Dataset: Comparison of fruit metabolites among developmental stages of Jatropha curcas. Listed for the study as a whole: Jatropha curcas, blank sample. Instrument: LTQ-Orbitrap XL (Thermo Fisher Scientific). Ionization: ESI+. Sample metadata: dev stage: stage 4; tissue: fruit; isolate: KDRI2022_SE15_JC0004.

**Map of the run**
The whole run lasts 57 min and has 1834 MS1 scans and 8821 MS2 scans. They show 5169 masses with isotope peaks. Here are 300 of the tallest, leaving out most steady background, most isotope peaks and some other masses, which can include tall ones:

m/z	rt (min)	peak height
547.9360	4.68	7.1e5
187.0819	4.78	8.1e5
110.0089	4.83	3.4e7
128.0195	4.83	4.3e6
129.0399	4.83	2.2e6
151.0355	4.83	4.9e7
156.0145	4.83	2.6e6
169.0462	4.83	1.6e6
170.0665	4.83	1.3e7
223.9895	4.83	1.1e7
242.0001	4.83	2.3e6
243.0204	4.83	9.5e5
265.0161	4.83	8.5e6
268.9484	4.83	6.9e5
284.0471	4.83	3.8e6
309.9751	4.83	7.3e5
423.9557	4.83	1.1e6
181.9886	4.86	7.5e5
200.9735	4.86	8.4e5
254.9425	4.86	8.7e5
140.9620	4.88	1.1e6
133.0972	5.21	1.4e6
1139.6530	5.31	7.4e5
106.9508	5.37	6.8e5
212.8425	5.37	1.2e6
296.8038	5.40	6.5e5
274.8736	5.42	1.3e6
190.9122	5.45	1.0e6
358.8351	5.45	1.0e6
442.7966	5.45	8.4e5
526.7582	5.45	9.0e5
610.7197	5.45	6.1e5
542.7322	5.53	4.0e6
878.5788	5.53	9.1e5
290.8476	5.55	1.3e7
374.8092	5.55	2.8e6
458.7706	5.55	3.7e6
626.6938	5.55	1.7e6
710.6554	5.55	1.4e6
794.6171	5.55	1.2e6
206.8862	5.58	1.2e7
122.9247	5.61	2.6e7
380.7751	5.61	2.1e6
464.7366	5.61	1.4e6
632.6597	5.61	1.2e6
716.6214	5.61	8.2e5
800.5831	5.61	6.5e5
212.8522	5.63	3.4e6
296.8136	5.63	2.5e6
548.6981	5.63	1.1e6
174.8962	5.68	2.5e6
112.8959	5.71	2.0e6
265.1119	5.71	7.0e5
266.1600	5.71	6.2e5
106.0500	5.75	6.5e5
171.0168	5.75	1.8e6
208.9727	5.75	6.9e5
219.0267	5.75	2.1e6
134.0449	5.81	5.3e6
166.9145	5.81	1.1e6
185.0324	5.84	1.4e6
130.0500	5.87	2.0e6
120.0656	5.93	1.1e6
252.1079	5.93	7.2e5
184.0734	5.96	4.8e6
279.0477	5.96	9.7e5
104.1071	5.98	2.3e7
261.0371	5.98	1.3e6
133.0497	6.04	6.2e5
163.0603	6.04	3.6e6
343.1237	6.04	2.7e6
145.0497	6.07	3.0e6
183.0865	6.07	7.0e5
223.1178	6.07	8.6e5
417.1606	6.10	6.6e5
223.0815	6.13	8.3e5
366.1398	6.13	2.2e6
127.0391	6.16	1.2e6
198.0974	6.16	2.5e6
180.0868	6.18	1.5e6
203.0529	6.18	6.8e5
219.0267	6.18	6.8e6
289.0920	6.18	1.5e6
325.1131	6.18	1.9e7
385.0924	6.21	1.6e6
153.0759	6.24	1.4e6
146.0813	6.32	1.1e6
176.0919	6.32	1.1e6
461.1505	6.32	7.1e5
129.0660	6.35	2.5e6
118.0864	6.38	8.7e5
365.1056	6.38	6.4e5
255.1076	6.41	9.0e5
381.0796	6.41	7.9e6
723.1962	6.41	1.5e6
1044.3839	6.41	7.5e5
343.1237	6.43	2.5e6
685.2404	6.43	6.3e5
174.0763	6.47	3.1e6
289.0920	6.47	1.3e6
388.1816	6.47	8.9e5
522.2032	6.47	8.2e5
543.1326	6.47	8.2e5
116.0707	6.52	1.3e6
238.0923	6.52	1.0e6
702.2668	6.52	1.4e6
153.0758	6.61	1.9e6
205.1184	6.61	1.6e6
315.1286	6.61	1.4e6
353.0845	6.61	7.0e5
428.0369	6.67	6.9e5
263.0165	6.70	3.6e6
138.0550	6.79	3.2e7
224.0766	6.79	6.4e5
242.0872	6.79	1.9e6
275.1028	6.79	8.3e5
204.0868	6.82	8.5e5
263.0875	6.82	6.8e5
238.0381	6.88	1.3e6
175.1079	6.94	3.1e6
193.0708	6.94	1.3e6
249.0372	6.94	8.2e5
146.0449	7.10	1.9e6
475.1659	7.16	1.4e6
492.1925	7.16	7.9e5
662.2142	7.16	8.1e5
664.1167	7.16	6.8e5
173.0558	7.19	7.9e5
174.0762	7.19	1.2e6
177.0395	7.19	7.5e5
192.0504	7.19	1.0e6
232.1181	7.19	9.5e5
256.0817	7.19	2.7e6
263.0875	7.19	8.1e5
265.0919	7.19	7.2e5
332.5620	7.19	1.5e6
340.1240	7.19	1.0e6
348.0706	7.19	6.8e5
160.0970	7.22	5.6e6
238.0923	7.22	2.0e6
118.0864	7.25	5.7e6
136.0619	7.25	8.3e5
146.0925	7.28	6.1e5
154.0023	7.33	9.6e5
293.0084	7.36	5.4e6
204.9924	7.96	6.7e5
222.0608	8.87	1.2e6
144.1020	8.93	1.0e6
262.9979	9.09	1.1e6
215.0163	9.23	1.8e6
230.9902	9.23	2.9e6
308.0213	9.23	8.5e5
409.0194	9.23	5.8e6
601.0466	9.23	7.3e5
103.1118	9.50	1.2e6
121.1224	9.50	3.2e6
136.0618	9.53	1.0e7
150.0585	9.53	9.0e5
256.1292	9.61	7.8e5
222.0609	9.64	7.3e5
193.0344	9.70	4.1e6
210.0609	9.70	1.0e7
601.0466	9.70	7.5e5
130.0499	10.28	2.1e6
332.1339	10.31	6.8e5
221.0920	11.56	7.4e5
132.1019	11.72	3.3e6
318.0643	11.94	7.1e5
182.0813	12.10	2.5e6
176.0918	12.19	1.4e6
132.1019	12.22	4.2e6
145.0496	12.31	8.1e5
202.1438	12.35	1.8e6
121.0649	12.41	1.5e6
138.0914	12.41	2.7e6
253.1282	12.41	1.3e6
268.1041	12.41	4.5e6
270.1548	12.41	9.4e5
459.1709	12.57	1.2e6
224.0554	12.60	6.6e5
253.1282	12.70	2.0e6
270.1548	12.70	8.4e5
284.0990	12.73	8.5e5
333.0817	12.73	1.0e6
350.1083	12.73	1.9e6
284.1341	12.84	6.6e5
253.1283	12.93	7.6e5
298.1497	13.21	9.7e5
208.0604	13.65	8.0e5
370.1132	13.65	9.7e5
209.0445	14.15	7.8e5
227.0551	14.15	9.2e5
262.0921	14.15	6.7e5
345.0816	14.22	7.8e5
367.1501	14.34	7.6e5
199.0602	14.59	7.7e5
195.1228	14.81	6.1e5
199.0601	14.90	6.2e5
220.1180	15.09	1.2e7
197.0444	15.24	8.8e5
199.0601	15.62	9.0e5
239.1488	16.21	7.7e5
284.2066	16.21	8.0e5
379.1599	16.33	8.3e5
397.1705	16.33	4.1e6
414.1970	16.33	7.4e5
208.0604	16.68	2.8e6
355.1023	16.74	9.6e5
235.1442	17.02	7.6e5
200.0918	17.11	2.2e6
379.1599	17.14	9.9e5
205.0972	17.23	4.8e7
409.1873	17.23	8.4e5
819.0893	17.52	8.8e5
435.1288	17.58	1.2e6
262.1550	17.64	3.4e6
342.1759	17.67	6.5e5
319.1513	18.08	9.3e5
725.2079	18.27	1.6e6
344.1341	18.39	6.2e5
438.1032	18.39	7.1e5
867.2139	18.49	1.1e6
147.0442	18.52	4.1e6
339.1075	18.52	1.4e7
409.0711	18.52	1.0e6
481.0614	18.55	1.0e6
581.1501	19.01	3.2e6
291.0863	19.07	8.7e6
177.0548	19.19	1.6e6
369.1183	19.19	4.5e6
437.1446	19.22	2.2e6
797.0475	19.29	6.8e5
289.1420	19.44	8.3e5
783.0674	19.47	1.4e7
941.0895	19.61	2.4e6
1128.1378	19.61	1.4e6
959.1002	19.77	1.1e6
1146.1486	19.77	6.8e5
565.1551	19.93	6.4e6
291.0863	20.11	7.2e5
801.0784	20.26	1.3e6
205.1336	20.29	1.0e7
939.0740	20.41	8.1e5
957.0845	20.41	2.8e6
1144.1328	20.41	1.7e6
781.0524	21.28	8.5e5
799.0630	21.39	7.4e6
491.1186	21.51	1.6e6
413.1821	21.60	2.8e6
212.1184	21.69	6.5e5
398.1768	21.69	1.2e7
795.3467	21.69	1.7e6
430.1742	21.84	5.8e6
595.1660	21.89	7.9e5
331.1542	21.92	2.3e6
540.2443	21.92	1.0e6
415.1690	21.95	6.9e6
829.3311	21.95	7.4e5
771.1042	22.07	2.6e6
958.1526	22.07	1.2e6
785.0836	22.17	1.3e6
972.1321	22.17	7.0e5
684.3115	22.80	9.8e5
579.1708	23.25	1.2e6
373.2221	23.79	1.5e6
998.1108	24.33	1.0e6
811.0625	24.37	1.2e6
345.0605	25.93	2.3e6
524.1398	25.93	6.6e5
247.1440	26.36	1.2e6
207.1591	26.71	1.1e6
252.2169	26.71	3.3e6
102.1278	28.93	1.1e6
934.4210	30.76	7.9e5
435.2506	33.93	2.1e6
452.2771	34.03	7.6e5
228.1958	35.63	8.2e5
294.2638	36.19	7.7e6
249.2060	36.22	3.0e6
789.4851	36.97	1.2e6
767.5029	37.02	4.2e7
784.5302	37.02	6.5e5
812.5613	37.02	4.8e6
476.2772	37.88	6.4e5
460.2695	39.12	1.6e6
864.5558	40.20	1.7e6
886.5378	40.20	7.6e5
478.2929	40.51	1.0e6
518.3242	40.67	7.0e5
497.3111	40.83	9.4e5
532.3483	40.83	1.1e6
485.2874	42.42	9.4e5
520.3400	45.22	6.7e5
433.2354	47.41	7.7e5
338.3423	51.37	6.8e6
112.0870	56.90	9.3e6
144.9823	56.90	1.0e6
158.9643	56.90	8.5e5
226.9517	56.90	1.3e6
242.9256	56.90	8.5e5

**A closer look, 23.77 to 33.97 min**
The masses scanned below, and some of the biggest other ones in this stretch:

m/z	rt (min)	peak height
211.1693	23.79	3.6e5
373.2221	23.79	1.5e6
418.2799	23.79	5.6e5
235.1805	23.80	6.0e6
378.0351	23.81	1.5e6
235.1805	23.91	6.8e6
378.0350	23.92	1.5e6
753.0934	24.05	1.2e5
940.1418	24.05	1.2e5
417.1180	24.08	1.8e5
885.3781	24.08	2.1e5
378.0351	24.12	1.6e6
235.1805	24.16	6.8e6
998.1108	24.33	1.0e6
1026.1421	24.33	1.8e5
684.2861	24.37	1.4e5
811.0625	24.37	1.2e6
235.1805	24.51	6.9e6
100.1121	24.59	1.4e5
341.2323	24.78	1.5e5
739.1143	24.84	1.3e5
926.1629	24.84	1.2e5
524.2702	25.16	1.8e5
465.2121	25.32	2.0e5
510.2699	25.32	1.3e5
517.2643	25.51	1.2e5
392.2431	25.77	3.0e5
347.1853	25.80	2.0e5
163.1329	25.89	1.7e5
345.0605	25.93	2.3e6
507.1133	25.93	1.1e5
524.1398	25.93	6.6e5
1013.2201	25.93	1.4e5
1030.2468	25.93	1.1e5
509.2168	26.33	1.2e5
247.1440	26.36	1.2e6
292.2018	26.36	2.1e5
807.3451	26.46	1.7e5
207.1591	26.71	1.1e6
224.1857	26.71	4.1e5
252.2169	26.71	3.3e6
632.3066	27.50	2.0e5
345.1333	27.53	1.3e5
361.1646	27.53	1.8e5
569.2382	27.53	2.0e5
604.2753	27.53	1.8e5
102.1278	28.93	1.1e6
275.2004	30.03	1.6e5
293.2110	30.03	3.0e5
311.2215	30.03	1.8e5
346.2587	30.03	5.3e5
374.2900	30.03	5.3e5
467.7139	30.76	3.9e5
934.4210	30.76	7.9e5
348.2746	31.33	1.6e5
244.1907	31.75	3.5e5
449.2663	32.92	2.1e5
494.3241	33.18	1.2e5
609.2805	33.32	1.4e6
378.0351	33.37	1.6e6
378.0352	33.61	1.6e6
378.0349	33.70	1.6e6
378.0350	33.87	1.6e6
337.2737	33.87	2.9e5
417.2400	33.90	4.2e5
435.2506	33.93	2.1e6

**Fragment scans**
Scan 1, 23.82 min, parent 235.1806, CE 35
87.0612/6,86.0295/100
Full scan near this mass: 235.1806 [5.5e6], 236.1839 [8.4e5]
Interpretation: Ion formula probably C14H23N2O+. Some main peaks are unassigned, so the spectrum may be mixed.

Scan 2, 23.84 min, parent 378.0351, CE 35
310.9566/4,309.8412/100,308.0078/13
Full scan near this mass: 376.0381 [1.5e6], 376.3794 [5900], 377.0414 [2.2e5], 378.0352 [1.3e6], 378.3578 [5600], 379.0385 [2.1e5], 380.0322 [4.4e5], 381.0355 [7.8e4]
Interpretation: Reads as inorganic or metal-containing ion. This scan alone may not settle the call. Confidence 0.78.

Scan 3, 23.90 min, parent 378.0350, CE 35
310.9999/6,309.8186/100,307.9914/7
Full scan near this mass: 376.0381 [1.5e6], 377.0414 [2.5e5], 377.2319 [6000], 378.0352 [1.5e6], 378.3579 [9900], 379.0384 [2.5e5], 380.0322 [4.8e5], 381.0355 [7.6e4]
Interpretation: Reads as inorganic or metal-containing ion. This scan alone may not settle the call. Confidence 0.78.

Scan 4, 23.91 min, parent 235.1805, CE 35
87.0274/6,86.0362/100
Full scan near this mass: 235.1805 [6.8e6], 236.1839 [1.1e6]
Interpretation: Ion formula probably C14H23N2O+. Some main peaks are unassigned, so the spectrum may be mixed.

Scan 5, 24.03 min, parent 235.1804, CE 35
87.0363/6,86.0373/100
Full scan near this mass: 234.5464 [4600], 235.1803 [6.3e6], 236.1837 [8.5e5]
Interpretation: Ion formula probably C14H23N2O+. Some main peaks are unassigned, so the spectrum may be mixed.

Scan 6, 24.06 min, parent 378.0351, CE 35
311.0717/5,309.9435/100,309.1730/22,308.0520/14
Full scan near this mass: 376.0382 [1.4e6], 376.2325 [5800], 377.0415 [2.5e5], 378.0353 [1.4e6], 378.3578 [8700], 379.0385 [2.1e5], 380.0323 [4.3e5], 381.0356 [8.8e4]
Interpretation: Reads as inorganic or metal-containing ion. This scan alone may not settle the call. Confidence 0.78.

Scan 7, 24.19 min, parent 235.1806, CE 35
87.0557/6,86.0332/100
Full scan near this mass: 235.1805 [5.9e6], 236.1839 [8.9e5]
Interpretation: Ion formula probably C14H23N2O+. Some main peaks are unassigned, so the spectrum may be mixed.

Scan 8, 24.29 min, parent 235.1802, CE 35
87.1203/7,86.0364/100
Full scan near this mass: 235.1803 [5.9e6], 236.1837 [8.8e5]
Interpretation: Ion formula probably C14H23N2O+. Some main peaks are unassigned, so the spectrum may be mixed.

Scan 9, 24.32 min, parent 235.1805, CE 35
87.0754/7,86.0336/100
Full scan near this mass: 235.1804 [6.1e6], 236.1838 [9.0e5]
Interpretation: Ion formula probably C14H23N2O+. Some main peaks are unassigned, so the spectrum may be mixed.

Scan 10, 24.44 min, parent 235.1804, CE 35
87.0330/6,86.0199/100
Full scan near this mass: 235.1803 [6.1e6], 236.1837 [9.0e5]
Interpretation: Ion formula probably C14H23N2O+. Some main peaks are unassigned, so the spectrum may be mixed.

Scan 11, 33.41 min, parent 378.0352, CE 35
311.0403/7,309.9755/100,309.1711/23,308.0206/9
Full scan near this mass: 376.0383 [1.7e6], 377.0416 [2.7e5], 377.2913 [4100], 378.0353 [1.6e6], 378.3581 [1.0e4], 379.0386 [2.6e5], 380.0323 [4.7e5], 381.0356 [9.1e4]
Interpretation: Reads as inorganic or metal-containing ion. This scan alone may not settle the call. Confidence 0.78.

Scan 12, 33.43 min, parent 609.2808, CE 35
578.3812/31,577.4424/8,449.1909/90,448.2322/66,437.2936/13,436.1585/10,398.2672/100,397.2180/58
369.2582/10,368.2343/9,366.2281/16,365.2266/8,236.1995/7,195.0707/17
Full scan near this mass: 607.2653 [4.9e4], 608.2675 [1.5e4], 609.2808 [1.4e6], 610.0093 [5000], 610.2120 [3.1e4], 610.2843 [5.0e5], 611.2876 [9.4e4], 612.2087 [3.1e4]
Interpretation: [M+H]+ of C33H40N2O9; a weak lead is Reserpine, COC(=O)C1C2CC3c4[nH]c5cc(OC)ccc5c4CCN3CC2CC(OC(=O)c2cc(OC)c(OC)c(OC)c2)C1OC or something close to it. Confidence 0.53.
Ranked candidates for C33H40N2O9 [M+H]+: Reserpine, COC(=O)C1C2CC3c4[nH]c5cc(OC)ccc5c4CCN3CC2CC(OC(=O)c2cc(OC)c(OC)c(OC)c2)C1OC, p=43% | Methoserpidine, COC(=O)C1C2CC3c4[nH]c5ccc(OC)cc5c4CCN3CC2CC(OC(=O)c2cc(OC)c(OC)c(OC)c2)C1OC, p=3% | not listed, p=54%
Peak formulas, by exact mass: 449.1909 C22H29N2O8+ | 448.2322 C24H34NO7+ | 436.1585 C21H26NO9+ | 398.2672 C25H36NO3+ | 366.2281 C20H32NO5+ | 236.1995 C15H26NO+

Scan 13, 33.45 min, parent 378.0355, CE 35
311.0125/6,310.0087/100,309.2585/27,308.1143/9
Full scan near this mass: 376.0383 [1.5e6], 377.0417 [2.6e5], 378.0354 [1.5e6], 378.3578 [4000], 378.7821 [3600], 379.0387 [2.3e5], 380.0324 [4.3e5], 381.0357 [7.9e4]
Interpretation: Reads as inorganic or metal-containing ion. This scan alone may not settle the call. Confidence 0.78.

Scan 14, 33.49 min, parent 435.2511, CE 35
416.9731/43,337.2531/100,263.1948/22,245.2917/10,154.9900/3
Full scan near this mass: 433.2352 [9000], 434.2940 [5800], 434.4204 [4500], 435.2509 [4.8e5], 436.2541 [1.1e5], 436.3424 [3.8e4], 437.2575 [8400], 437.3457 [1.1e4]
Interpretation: Probably LPA 18:2, C21H39O7P, as [M+H]+. This scan alone may not settle the call. Confidence 0.71.
Peak formulas, by exact mass: 337.2531 C17H38O4P+ (C4H2O3 lost)

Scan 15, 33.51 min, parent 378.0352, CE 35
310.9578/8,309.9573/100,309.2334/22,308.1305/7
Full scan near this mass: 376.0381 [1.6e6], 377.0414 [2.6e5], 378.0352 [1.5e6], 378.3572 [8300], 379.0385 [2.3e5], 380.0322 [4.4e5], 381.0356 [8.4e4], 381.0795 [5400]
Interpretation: Reads as inorganic or metal-containing ion. This scan alone may not settle the call. Confidence 0.78.

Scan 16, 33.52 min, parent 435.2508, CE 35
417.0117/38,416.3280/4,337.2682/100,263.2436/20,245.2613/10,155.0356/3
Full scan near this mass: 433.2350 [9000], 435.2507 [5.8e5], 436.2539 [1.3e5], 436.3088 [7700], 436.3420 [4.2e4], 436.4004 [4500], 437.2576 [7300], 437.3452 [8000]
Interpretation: Ion formula probably C21H40O7P+. Some main peaks are unassigned, so the spectrum may be mixed.

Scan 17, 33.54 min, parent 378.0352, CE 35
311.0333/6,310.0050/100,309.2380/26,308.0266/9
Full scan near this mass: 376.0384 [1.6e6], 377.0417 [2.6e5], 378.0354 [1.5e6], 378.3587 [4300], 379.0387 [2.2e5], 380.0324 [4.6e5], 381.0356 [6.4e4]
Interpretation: Reads as inorganic or metal-containing ion. This scan alone may not settle the call. Confidence 0.78.

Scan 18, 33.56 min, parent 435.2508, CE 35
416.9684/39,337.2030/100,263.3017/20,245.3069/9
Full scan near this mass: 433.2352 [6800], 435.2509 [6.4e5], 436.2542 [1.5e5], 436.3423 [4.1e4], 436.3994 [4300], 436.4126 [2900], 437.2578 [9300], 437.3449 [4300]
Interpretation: Ion formula probably C21H40O7P+. This scan alone may not settle the call.

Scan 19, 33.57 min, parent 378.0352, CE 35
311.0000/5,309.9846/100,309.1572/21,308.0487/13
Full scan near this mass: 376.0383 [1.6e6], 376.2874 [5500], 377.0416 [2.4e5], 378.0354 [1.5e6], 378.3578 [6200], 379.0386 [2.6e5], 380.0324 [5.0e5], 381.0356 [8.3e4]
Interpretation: Reads as inorganic or metal-containing ion. This scan alone may not settle the call. Confidence 0.78.

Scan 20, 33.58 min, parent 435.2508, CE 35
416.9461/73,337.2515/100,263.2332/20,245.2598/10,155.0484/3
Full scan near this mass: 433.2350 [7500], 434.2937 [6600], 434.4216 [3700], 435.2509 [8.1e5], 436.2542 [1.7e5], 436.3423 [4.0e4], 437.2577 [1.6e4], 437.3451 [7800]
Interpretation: Probably LPA 18:2, C21H39O7P, as [M+H]+. This scan alone may not settle the call. Confidence 0.71.
Peak formulas, by exact mass: 337.2515 C17H38O4P+ (C4H2O3 lost)

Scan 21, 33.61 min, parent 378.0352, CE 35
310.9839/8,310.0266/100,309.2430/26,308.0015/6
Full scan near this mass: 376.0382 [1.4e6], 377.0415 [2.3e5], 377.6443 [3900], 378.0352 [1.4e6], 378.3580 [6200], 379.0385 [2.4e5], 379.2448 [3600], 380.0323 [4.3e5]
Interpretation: Reads as inorganic or metal-containing ion. This scan alone may not settle the call. Confidence 0.78.

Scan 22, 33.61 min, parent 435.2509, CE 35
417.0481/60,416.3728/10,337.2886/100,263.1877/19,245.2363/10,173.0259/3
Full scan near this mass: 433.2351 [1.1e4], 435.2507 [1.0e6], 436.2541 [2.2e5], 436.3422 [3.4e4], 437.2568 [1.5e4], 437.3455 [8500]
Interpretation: Ion formula probably C21H40O7P+. This scan alone may not settle the call. Some main peaks are unassigned, so the spectrum may be mixed.

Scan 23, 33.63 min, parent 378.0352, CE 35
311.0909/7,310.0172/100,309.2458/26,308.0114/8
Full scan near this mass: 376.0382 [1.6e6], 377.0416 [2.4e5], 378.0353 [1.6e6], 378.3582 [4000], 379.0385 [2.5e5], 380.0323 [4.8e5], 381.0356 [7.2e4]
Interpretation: Reads as inorganic or metal-containing ion. This scan alone may not settle the call. Confidence 0.78.

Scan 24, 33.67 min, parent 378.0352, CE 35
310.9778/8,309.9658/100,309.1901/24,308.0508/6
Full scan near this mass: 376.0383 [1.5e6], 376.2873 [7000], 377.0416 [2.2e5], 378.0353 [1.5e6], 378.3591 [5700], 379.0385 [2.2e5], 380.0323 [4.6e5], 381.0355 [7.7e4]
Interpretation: Reads as inorganic or metal-containing ion. This scan alone may not settle the call. Confidence 0.78.

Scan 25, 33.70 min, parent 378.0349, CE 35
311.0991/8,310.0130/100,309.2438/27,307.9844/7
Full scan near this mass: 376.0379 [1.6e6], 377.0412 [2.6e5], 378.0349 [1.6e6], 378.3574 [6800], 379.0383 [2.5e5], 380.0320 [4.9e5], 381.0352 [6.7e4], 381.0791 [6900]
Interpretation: Reads as inorganic or metal-containing ion. This scan alone may not settle the call. Confidence 0.78.

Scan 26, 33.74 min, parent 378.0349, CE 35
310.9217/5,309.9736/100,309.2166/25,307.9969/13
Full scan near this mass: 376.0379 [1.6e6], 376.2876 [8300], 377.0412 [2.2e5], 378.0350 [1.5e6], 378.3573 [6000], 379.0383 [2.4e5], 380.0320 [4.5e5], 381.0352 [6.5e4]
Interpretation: Reads as inorganic or metal-containing ion. This scan alone may not settle the call. Confidence 0.78.

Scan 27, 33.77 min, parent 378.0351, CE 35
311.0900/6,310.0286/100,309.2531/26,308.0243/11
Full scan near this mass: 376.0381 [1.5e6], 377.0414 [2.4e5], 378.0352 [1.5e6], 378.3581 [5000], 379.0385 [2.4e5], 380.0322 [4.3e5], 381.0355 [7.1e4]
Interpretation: Reads as inorganic or metal-containing ion. This scan alone may not settle the call. Confidence 0.78.

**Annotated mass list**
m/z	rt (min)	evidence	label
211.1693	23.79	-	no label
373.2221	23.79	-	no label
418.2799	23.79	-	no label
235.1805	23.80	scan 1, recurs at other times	tentatively C14H23N2O+ (the spectrum may be mixed) (perhaps background, or a peak's tail)
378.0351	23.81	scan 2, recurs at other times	probably an inorganic or metal-containing ion (perhaps background, or a peak's tail)
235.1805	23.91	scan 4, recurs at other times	tentatively C14H23N2O+ (the spectrum may be mixed) (perhaps background, or a peak's tail)
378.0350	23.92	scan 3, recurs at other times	probably an inorganic or metal-containing ion (perhaps background, or a peak's tail)
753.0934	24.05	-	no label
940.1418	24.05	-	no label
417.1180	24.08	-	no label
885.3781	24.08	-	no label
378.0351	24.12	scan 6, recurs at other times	probably an inorganic or metal-containing ion (perhaps background, or a peak's tail)
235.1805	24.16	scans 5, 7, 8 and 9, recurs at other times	tentatively C14H23N2O+ (the spectrum may be mixed) (perhaps background, or a peak's tail)
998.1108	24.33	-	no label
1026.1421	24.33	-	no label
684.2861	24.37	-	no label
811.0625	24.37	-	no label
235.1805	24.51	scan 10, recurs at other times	tentatively C14H23N2O+ (the spectrum may be mixed) (perhaps background, or a peak's tail)
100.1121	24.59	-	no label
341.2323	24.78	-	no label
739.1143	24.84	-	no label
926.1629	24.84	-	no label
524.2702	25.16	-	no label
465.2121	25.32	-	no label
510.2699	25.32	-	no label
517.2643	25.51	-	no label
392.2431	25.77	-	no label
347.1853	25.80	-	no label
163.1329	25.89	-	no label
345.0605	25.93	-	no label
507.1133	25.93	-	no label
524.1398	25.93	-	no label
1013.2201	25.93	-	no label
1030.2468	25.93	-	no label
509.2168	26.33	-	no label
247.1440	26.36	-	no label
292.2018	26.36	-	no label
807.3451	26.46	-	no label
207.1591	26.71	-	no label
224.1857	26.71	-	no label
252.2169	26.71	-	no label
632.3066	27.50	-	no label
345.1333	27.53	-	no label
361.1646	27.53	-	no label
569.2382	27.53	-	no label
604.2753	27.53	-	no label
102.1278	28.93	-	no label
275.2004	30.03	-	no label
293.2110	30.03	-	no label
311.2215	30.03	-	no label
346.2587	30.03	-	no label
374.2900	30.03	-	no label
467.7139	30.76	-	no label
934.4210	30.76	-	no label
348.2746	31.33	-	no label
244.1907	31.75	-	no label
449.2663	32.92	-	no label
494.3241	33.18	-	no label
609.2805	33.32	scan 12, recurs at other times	tentatively Reserpine or an isomer, C33H40N2O9 [M+H]+, often an added standard (perhaps background, or a peak's tail)
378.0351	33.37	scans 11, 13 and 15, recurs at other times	probably an inorganic or metal-containing ion (perhaps background, or a peak's tail)
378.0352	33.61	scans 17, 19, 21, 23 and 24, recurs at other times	probably an inorganic or metal-containing ion (perhaps background, or a peak's tail)
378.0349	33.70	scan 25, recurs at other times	probably an inorganic or metal-containing ion (perhaps background, or a peak's tail)
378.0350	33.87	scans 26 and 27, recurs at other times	probably an inorganic or metal-containing ion (perhaps background, or a peak's tail)
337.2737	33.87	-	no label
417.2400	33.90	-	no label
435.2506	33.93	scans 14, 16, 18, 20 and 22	likely LPA 18:2, C21H39O7P [M+H]+